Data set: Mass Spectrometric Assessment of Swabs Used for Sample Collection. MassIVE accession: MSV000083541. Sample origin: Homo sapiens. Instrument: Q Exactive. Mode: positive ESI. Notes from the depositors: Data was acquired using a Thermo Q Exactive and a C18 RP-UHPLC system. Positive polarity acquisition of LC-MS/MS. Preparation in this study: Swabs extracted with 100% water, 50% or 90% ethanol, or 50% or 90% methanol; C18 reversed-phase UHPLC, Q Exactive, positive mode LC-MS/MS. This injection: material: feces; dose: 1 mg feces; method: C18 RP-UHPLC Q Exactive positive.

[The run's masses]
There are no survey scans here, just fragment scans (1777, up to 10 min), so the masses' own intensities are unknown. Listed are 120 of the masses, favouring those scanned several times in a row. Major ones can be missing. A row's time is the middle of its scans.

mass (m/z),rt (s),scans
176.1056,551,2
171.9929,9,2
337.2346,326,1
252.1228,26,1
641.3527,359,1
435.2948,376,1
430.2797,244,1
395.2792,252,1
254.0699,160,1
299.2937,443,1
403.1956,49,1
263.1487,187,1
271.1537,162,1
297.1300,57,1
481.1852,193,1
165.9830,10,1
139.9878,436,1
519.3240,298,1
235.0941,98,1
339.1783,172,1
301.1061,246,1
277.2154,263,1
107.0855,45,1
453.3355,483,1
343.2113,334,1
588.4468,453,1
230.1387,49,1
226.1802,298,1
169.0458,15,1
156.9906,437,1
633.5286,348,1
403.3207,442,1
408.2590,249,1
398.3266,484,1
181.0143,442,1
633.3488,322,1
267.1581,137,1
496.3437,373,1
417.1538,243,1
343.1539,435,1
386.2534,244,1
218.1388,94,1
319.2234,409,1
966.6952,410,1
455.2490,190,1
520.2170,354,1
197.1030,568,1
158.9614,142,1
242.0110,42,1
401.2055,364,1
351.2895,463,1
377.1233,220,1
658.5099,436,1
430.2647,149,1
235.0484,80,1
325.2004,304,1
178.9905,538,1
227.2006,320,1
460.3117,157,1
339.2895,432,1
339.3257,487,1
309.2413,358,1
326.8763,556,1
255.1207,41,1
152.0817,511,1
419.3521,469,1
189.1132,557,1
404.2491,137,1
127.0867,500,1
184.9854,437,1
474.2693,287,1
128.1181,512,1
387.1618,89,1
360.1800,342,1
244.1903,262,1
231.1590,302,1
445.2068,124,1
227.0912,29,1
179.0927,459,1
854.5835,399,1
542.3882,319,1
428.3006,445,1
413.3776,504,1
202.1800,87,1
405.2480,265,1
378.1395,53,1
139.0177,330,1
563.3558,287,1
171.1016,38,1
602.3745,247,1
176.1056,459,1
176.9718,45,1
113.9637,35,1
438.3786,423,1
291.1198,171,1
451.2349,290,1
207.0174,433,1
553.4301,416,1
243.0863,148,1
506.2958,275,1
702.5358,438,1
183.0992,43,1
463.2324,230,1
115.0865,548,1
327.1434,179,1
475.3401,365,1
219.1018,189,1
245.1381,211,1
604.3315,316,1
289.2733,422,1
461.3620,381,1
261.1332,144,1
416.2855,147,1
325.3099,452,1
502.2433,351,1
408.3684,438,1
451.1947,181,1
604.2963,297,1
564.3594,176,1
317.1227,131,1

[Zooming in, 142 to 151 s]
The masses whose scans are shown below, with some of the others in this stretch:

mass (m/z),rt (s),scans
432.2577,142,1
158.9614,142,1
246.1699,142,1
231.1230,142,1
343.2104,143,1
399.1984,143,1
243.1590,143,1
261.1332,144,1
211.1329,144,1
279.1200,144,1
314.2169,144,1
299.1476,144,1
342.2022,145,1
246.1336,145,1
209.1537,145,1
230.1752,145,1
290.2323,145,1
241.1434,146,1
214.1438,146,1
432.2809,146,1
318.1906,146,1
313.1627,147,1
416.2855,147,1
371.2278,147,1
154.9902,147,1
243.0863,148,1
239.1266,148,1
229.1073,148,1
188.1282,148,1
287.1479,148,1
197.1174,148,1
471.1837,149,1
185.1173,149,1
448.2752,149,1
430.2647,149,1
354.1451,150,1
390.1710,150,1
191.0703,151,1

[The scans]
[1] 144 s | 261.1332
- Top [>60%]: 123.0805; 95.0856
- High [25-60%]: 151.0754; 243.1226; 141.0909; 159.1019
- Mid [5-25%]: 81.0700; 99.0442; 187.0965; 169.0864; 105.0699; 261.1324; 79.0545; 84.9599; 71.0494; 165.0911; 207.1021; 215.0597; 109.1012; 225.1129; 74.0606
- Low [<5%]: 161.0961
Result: Likely formula C12H20O6 ([M+H]+, ion C12H21O6+). (p = 0.79).
Fragment ions:
m/z 71.0494 C4H7O+
m/z 79.0545 C6H7+
m/z 81.0700 C6H9+
m/z 95.0856 C7H11+
m/z 99.0442 C5H7O2+
m/z 105.0699 C8H9+
m/z 109.1012 C8H13+
m/z 123.0805 C8H11O+
m/z 141.0909 C8H13O2+
m/z 151.0754 C9H11O2+
m/z 159.1019 C8H15O3+
m/z 161.0961 C11H13O+
m/z 165.0911 C10H13O2+
m/z 169.0864 C9H13O3+ (C3H8O3 lost)
m/z 187.0965 C9H15O4+ (C3H6O2 lost)
m/z 207.1021 C12H15O3+ (3 H2O lost)
m/z 225.1129 C12H17O4+ (2 H2O lost)
m/z 243.1226 C12H19O5+ (H2O lost)
m/z 261.1324 C12H21O6+ precursor

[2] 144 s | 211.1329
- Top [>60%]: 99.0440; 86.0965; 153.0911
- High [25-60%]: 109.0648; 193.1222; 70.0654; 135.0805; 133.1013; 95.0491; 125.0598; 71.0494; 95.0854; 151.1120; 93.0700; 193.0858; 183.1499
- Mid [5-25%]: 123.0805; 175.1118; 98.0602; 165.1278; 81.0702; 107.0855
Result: Neutral losses: H2O to 193.1222, 2 H2O to 175.1118, CH2O2 to 165.1278, C2H4O2 to 151.1120. Small ions: 165.1278 C11H17O+, 151.1120 C10H15O+, 133.1013 C10H13+, 107.0855 C8H11+, 95.0854 C7H11+, 93.0700 C7H9+, 86.0965 C5H12N+, 81.0702 C6H9+, 71.0494 C4H7O+. Possible markers: 86.0965 (leucine or isoleucine immonium).

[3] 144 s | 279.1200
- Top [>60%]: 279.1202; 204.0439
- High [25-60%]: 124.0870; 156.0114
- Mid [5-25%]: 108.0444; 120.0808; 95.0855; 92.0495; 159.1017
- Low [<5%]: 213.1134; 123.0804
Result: Small ions: 120.0808 C8H10N+, 95.0855 C7H11+, 92.0495 C6H6N+. Possible markers: 120.0808 (phenylalanine immonium).

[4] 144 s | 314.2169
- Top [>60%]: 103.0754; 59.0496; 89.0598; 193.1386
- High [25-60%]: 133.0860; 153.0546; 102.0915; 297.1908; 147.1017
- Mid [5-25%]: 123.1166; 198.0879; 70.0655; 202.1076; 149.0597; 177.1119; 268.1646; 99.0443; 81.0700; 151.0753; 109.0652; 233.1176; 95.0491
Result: Composition C13H32NO7+; not identified further. (p = 1.00). Class: Organooxygen compounds.
Fragment ions:
m/z 59.0496 C3H7O+
m/z 81.0700 C6H9+
m/z 89.0598 C4H9O2+
m/z 95.0491 C6H7O+
m/z 99.0443 C5H7O2+
m/z 103.0754 C5H11O2+
m/z 109.0652 C7H9O+
m/z 123.1166 C9H15+
m/z 133.0860 C6H13O3+
m/z 147.1017 C7H15O3+
m/z 149.0597 C9H9O2+
m/z 151.0753 C9H11O2+
m/z 153.0546 C8H9O3+
m/z 297.1908 C13H29O7+ (NH3 lost)

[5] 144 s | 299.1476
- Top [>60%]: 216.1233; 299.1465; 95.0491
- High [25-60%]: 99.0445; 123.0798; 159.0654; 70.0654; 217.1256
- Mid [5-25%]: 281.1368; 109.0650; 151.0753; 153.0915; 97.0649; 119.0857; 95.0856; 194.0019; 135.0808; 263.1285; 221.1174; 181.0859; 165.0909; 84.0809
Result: Neutral losses: H2O to 281.1368. Small ions: 135.0808 C9H11O+, 119.0857 C9H11+, 109.0650 C7H9O+, 99.0445 C5H7O2+, 95.0856 C7H11+, 84.0809 C5H10N+, 70.0654 C4H8N+. Possible markers: 70.0654 (proline immonium).

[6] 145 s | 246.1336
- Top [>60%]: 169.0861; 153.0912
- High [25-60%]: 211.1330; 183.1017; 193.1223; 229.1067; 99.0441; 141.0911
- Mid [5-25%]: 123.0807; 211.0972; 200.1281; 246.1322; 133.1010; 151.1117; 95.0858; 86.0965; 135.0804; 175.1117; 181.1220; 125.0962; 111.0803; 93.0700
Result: Likely formula C11H16O5 ([M+NH4]+, ion C11H20NO5+). (p = 0.79).
Fragment ions:
m/z 93.0700 C7H9+
m/z 95.0858 C7H11+
m/z 99.0441 C5H7O2+
m/z 111.0803 C7H11O+
m/z 123.0807 C8H11O+
m/z 125.0962 C8H13O+
m/z 133.1010 C10H13+
m/z 135.0804 C9H11O+
m/z 141.0911 C8H13O2+
m/z 151.1117 C10H15O+ (CH5NO4 lost)
m/z 153.0912 C9H13O2+ (C2H7NO3 lost)
m/z 169.0861 C9H13O3+ (C2H7NO2 lost)
m/z 183.1017 C10H15O3+ (CH5NO2 lost)
m/z 200.1281 C10H18NO3+ (CH2O2 lost)
m/z 211.0972 C11H15O4+ (H2O + NH3 lost)
m/z 229.1067 C11H17O5+ (NH3 lost)
m/z 246.1322 C11H20NO5+ precursor

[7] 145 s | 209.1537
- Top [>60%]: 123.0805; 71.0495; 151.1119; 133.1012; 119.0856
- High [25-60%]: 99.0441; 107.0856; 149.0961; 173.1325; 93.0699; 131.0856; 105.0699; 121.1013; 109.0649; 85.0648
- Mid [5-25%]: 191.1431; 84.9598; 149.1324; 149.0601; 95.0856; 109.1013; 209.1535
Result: Composition C13H21O2+; not identified further. (p = 1.00).
Fragment ions:
m/z 71.0495 C4H7O+
m/z 85.0648 C5H9O+
m/z 93.0699 C7H9+
m/z 95.0856 C7H11+
m/z 99.0441 C5H7O2+
m/z 105.0699 C8H9+
m/z 107.0856 C8H11+
m/z 109.0649 C7H9O+
m/z 109.1013 C8H13+
m/z 119.0856 C9H11+ (C4H10O2 lost)
m/z 121.1013 C9H13+ (C4H8O2 lost)
m/z 123.0805 C8H11O+ (C5H10O lost)
m/z 131.0856 C10H11+
m/z 133.1012 C10H13+ (C3H8O2 lost)
m/z 149.0961 C10H13O+ (C3H8O lost)
m/z 149.1324 C11H17+ (C2H4O2 lost)
m/z 151.1119 C10H15O+ (C3H6O lost)
m/z 173.1325 C13H17+ (2 H2O lost)
m/z 191.1431 C13H19O+ (H2O lost)
m/z 209.1535 C13H21O2+ precursor

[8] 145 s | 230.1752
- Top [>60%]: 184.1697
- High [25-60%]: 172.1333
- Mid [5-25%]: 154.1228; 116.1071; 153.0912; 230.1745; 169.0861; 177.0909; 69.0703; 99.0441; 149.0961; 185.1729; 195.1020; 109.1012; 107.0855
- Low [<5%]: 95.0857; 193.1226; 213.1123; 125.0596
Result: Likely formula C12H23NO3 ([M+H]+, ion C12H24NO3+). This scan alone may not settle the call. (p = 0.88).
Fragment ions:
m/z 69.0703 C5H9+
m/z 95.0857 C7H11+
m/z 99.0441 C5H7O2+
m/z 107.0855 C8H11+
m/z 109.1012 C8H13+
m/z 116.1071 C6H14NO+
m/z 125.0596 C7H9O2+
m/z 149.0961 C10H13O+
m/z 153.0912 C9H13O2+
m/z 154.1228 C9H16NO+ (C3H8O2 lost)
m/z 172.1333 C9H18NO2+ (C3H6O lost)
m/z 184.1697 C11H22NO+ (CH2O2 lost)
m/z 230.1745 C12H24NO3+ precursor

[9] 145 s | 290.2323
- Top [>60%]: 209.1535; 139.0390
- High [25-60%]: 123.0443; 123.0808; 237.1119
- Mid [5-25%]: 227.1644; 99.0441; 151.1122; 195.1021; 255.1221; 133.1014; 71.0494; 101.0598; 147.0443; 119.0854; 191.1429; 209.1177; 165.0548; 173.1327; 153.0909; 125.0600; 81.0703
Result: Small ions: 81.0703 C6H9+, 71.0494 C4H7O+.

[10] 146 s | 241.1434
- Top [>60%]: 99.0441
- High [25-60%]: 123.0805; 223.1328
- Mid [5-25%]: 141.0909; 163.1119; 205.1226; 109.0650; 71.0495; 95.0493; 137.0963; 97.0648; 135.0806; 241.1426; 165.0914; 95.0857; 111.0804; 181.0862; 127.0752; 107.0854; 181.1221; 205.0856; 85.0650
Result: Composition C13H21O4+; not identified further. (p = 0.99).
Fragment ions:
m/z 71.0495 C4H7O+
m/z 85.0650 C5H9O+
m/z 95.0493 C6H7O+
m/z 95.0857 C7H11+
m/z 97.0648 C6H9O+
m/z 99.0441 C5H7O2+
m/z 107.0854 C8H11+
m/z 109.0650 C7H9O+
m/z 111.0804 C7H11O+
m/z 123.0805 C8H11O+
m/z 127.0752 C7H11O2+
m/z 135.0806 C9H11O+
m/z 137.0963 C9H13O+
m/z 141.0909 C8H13O2+
m/z 163.1119 C11H15O+ (C2H6O3 lost)
m/z 165.0914 C10H13O2+ (C3H8O2 lost)
m/z 181.0862 C10H13O3+ (C3H8O lost)
m/z 181.1221 C11H17O2+ (C2H4O2 lost)
m/z 205.1226 C13H17O2+ (2 H2O lost)
m/z 223.1328 C13H19O3+ (H2O lost)
m/z 241.1426 C13H21O4+ precursor
Structure candidates for C13H20O4 [M+H]+, most likely first:
tridecane-2,5,8,11-tetrone, CCC(=O)CCC(=O)CCC(=O)CCC(C)=O, p=0.10
tridecane-2,5,8,12-tetrone, CC(=O)CCCC(=O)CCC(=O)CCC(C)=O, p=0.06
tridecane-2,5,9,12-tetrone, CC(=O)CCC(=O)CCCC(=O)CCC(C)=O, p=0.06
not listed, p=0.78

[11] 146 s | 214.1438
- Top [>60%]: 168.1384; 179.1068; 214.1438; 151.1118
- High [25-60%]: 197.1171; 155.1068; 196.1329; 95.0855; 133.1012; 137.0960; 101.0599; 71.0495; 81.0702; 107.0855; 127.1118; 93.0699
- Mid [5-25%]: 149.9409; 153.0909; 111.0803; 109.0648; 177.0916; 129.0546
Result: Composition C11H20NO3+; not identified further. (p = 1.00).
Fragment ions:
m/z 71.0495 C4H7O+
m/z 81.0702 C6H9+
m/z 93.0699 C7H9+
m/z 95.0855 C7H11+
m/z 101.0599 C5H9O2+
m/z 107.0855 C8H11+
m/z 109.0648 C7H9O+
m/z 111.0803 C7H11O+
m/z 127.1118 C8H15O+ (C3H5NO2 lost)
m/z 129.0546 C6H9O3+ (C5H11N lost)
m/z 133.1012 C10H13+
m/z 137.0960 C9H13O+ (C2H7NO2 lost)
m/z 151.1118 C10H15O+ (CH5NO2 lost)
m/z 153.0909 C9H13O2+ (C2H7NO lost)
m/z 155.1068 C9H15O2+ (C2H5NO lost)
m/z 168.1384 C10H18NO+ (CH2O2 lost)
m/z 179.1068 C11H15O2+ (H2O + NH3 lost)
m/z 196.1329 C11H18NO2+ (H2O lost)
m/z 197.1171 C11H17O3+ (NH3 lost)
m/z 214.1438 C11H20NO3+ precursor

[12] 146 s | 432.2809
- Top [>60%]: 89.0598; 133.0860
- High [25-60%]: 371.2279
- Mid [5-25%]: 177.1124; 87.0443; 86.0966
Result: [M+NH4]+ of C18H38O10, probably Nonaethylene glycol, OCCOCCOCCOCCOCCOCCOCCOCCOCCO. (p = 0.86). Class: Organooxygen compounds.
Fragment ions:
m/z 87.0443 C4H7O2+
m/z 89.0598 C4H9O2+ (piece *CCOCCO)
m/z 133.0860 C6H13O3+ (piece *CCOCCOCCO)
m/z 177.1124 C8H17O4+ (piece *CCOCCOCCOCCO)
m/z 371.2279 C16H35O9+ (piece *OCCOCCOCCOCCOCCOCCOCCOCCO)
Structure candidates for C18H38O10 [M+NH4]+, most likely first:
Nonaethylene glycol, OCCOCCOCCOCCOCCOCCOCCOCCOCCO, p=0.86
not listed, p=0.14

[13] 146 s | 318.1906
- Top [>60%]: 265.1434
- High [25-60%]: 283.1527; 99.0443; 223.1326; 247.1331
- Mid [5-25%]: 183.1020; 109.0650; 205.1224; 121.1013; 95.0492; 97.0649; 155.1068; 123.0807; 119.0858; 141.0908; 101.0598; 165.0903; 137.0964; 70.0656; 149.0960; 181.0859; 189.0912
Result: Likely formula C15H24O6 ([M+NH4]+, ion C15H28NO6+). (p = 0.96).
Fragment ions:
m/z 95.0492 C6H7O+
m/z 97.0649 C6H9O+
m/z 99.0443 C5H7O2+
m/z 101.0598 C5H9O2+
m/z 109.0650 C7H9O+
m/z 119.0858 C9H11+
m/z 121.1013 C9H13+
m/z 123.0807 C8H11O+
m/z 137.0964 C9H13O+
m/z 141.0908 C8H13O2+
m/z 149.0960 C10H13O+
m/z 155.1068 C9H15O2+
m/z 165.0903 C10H13O2+
m/z 183.1020 C10H15O3+
m/z 189.0912 C12H13O2+
m/z 205.1224 C13H17O2+
m/z 223.1326 C13H19O3+
m/z 247.1331 C15H19O3+
m/z 265.1434 C15H21O4+ (2 H2O + NH3 lost)
m/z 283.1527 C15H23O5+ (H2O + NH3 lost)

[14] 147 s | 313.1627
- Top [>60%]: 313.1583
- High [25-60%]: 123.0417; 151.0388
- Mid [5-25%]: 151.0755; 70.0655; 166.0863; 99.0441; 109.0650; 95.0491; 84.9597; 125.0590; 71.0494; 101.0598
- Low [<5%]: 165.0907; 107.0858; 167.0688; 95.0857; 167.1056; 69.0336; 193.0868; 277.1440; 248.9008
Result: Small ions: 109.0650 C7H9O+, 107.0858 C8H11+, 95.0857 C7H11+, 71.0494 C4H7O+, 70.0655 C4H8N+, 69.0336 C4H5O+. Possible markers: 70.0655 (proline immonium).

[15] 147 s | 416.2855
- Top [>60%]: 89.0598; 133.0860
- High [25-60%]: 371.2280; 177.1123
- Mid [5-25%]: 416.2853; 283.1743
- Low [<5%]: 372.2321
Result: Likely formula C18H38O9 ([M+NH4]+, ion C18H42NO9+). (p = 0.84). Class: Organooxygen compounds.
Fragment ions:
m/z 89.0598 C4H9O2+
m/z 133.0860 C6H13O3+
m/z 177.1123 C8H17O4+
m/z 283.1743 C12H27O7+
m/z 371.2280 C16H35O9+ (C2H7N lost)
m/z 416.2853 C18H42NO9+ precursor
Structure candidates for C18H38O9 [M+NH4]+, most likely first:
3,6,9,12,15,18,21,24-octaoxahexacosan-1-ol, CCOCCOCCOCCOCCOCCOCCOCCOCCO, p=0.41
not listed, p=0.59

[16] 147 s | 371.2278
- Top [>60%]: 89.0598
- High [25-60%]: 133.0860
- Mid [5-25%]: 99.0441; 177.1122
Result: [M+H]+ of C16H34O9; best candidate, uncertain: Octaethylene glycol, OCCOCCOCCOCCOCCOCCOCCOCCO. (p = 0.64). Class: Organooxygen compounds.
Fragment ions:
m/z 89.0598 C4H9O2+
m/z 99.0441 C5H7O2+
m/z 133.0860 C6H13O3+
m/z 177.1122 C8H17O4+
Structure candidates for C16H34O9 [M+H]+, most likely first:
Octaethylene glycol, OCCOCCOCCOCCOCCOCCOCCOCCO, p=0.64
not listed, p=0.36

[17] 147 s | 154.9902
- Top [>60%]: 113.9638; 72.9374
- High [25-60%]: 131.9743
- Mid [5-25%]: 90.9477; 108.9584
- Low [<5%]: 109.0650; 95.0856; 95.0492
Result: Likely inorganic or metal-containing ion. (p = 0.80)

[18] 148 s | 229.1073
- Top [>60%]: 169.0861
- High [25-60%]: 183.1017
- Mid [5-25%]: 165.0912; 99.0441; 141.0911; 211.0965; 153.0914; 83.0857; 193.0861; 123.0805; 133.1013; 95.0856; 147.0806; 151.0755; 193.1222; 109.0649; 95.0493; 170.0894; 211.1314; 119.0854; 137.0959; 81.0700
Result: Comes out with scan 6, and the two masses fit one molecule, C11H16O5, as [M+NH4]+ there and [M+H]+ here. That would make the ion C11H17O5+.
Fragment ions:
m/z 81.0700 C6H9+
m/z 83.0857 C6H11+
m/z 95.0493 C6H7O+
m/z 95.0856 C7H11+
m/z 99.0441 C5H7O2+
m/z 109.0649 C7H9O+
m/z 119.0854 C9H11+
m/z 123.0805 C8H11O+
m/z 133.1013 C10H13+ (CH4O5 lost)
m/z 137.0959 C9H13O+ (C2H4O4 lost)
m/z 141.0911 C8H13O2+ (C3H4O3 lost)
m/z 147.0806 C10H11O+
m/z 151.0755 C9H11O2+ (C2H6O3 lost)
m/z 153.0914 C9H13O2+ (C2H4O3 lost)
m/z 165.0912 C10H13O2+ (CH2O2 + H2O lost)
m/z 169.0861 C9H13O3+ (C2H4O2 lost)
m/z 183.1017 C10H15O3+ (CH2O2 lost)
m/z 193.0861 C11H13O3+ (2 H2O lost)
m/z 211.0965 C11H15O4+ (H2O lost)

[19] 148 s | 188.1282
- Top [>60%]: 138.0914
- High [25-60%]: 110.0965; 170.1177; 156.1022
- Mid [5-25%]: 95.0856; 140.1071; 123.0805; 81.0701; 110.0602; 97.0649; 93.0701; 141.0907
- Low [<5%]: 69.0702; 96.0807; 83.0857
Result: Likely formula C9H17NO3 ([M+H]+, ion C9H18NO3+). (p = 0.97).
Fragment ions:
m/z 69.0702 C5H9+
m/z 81.0701 C6H9+
m/z 83.0857 C6H11+
m/z 93.0701 C7H9+
m/z 95.0856 C7H11+ (C2H7NO3 lost)
m/z 96.0807 C6H10N+ (C3H8O3 lost)
m/z 97.0649 C6H9O+ (C3H9NO2 lost)
m/z 110.0602 C6H8NO+
m/z 110.0965 C7H12N+ (C2H6O3 lost)
m/z 123.0805 C8H11O+
m/z 138.0914 C8H12NO+
m/z 140.1071 C8H14NO+ (CH4O2 lost)
m/z 141.0907 C8H13O2+ (CH5NO lost)
m/z 156.1022 C8H14NO2+ (CH4O lost)
m/z 170.1177 C9H16NO2+ (H2O lost)

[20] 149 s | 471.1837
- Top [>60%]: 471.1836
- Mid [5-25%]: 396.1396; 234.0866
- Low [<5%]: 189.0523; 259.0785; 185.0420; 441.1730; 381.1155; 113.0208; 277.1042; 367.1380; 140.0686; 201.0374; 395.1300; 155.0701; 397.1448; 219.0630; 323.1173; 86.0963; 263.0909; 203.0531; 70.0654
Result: Likely formula C20H32O11 ([M+Na]+, ion C20H32NaO11+). This scan alone may not settle the call. (p = 0.91).
Fragment ions:
m/z 113.0208 C3H6NaO3+
m/z 155.0701 C8H11O3+
m/z 185.0420 C6H10NaO5+
m/z 189.0523 C9H10NaO3+
m/z 201.0374 C6H10NaO6+
m/z 203.0531 C6H12NaO6+
m/z 219.0630 C10H12NaO4+
m/z 234.0866 C11H15NaO4+•
m/z 259.0785 C9H16NaO7+
m/z 277.1042 C13H18NaO5+
m/z 381.1155 C16H22NaO9+ (C4H10O2 lost)
m/z 395.1300 C17H24NaO9+ (C3H8O2 lost)
m/z 441.1730 C19H30NaO10+ (CH2O lost)
m/z 471.1836 C20H32NaO11+ precursor
Structure candidates for C20H32O11 [M+Na]+, most likely first:
COc1cc(CCCO)cc(OC)c1OC(CO)COC1OC(CO)C(O)C(O)C1O (in silico), p=0.17
COc1cc(OC(CO)COC2OC(CO)C(O)C(O)C2O)c(OC)cc1CCCO, p=0.11
not listed, p=0.72

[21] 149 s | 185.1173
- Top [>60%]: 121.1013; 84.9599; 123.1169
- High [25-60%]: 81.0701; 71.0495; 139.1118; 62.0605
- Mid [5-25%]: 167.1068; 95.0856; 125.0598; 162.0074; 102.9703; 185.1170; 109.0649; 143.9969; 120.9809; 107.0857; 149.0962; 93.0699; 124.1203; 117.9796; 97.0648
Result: Likely formula C10H16O3 ([M+H]+, ion C10H17O3+). (p = 0.93).
Fragment ions:
m/z 71.0495 C4H7O+
m/z 81.0701 C6H9+
m/z 93.0699 C7H9+ (C3H8O3 lost)
m/z 95.0856 C7H11+ (C3H6O3 lost)
m/z 97.0648 C6H9O+ (C4H8O2 lost)
m/z 107.0857 C8H11+ (C2H6O3 lost)
m/z 109.0649 C7H9O+ (C3H8O2 lost)
m/z 121.1013 C9H13+ (CH2O2 + H2O lost)
m/z 123.1169 C9H15+ (CH2O3 lost)
m/z 125.0598 C7H9O2+ (C3H8O lost)
m/z 139.1118 C9H15O+ (CH2O2 lost)
m/z 149.0962 C10H13O+ (2 H2O lost)
m/z 167.1068 C10H15O2+ (H2O lost)
m/z 185.1170 C10H17O3+ precursor

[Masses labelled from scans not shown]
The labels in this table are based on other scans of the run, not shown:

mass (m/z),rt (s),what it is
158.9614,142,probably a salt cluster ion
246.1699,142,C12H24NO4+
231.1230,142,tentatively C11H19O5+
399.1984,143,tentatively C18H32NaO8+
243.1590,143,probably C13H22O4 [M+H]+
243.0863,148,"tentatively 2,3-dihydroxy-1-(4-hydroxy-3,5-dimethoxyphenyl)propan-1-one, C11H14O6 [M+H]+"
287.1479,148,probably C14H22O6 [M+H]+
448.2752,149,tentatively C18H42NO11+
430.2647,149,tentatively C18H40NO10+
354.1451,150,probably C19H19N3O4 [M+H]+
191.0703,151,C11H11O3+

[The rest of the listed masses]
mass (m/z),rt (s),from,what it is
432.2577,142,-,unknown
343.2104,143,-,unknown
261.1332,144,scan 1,probably C12H20O6 [M+H]+
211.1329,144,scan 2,unknown
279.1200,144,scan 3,unknown
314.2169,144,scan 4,C13H32NO7+
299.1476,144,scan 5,unknown
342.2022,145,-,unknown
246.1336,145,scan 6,probably C11H16O5 [M+NH4]+
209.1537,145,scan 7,C13H21O2+
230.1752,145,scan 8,probably C12H23NO3 [M+H]+
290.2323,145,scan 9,unknown
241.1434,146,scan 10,C13H21O4+
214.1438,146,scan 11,C11H20NO3+
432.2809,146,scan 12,"likely Nonaethylene glycol, C18H38O10 [M+NH4]+, usually a lab contaminant"
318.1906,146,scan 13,probably C15H24O6 [M+NH4]+
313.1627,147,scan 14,unknown
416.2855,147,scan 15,"probably C18H38O9 [M+NH4]+, in a PEG-type series, so probably a contaminant"
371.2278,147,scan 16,"tentatively Octaethylene glycol, C16H34O9 [M+H]+, usually a lab contaminant"
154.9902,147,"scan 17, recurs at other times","probably an inorganic or metal-containing ion (perhaps background, or a peak's tail)"
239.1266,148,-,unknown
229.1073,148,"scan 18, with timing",probably [M+H]+ of the molecule that gives 246.1336 (C11H16O5)
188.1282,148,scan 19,probably C9H17NO3 [M+H]+
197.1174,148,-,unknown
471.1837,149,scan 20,probably C20H32O11 [M+Na]+
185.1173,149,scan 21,probably C10H16O3 [M+H]+
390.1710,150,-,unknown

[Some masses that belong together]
- At 145 s, 2 masses probably come from one molecule, C11H16O5: 246.1336 [M+NH4]+ and 229.1073 [M+H]+.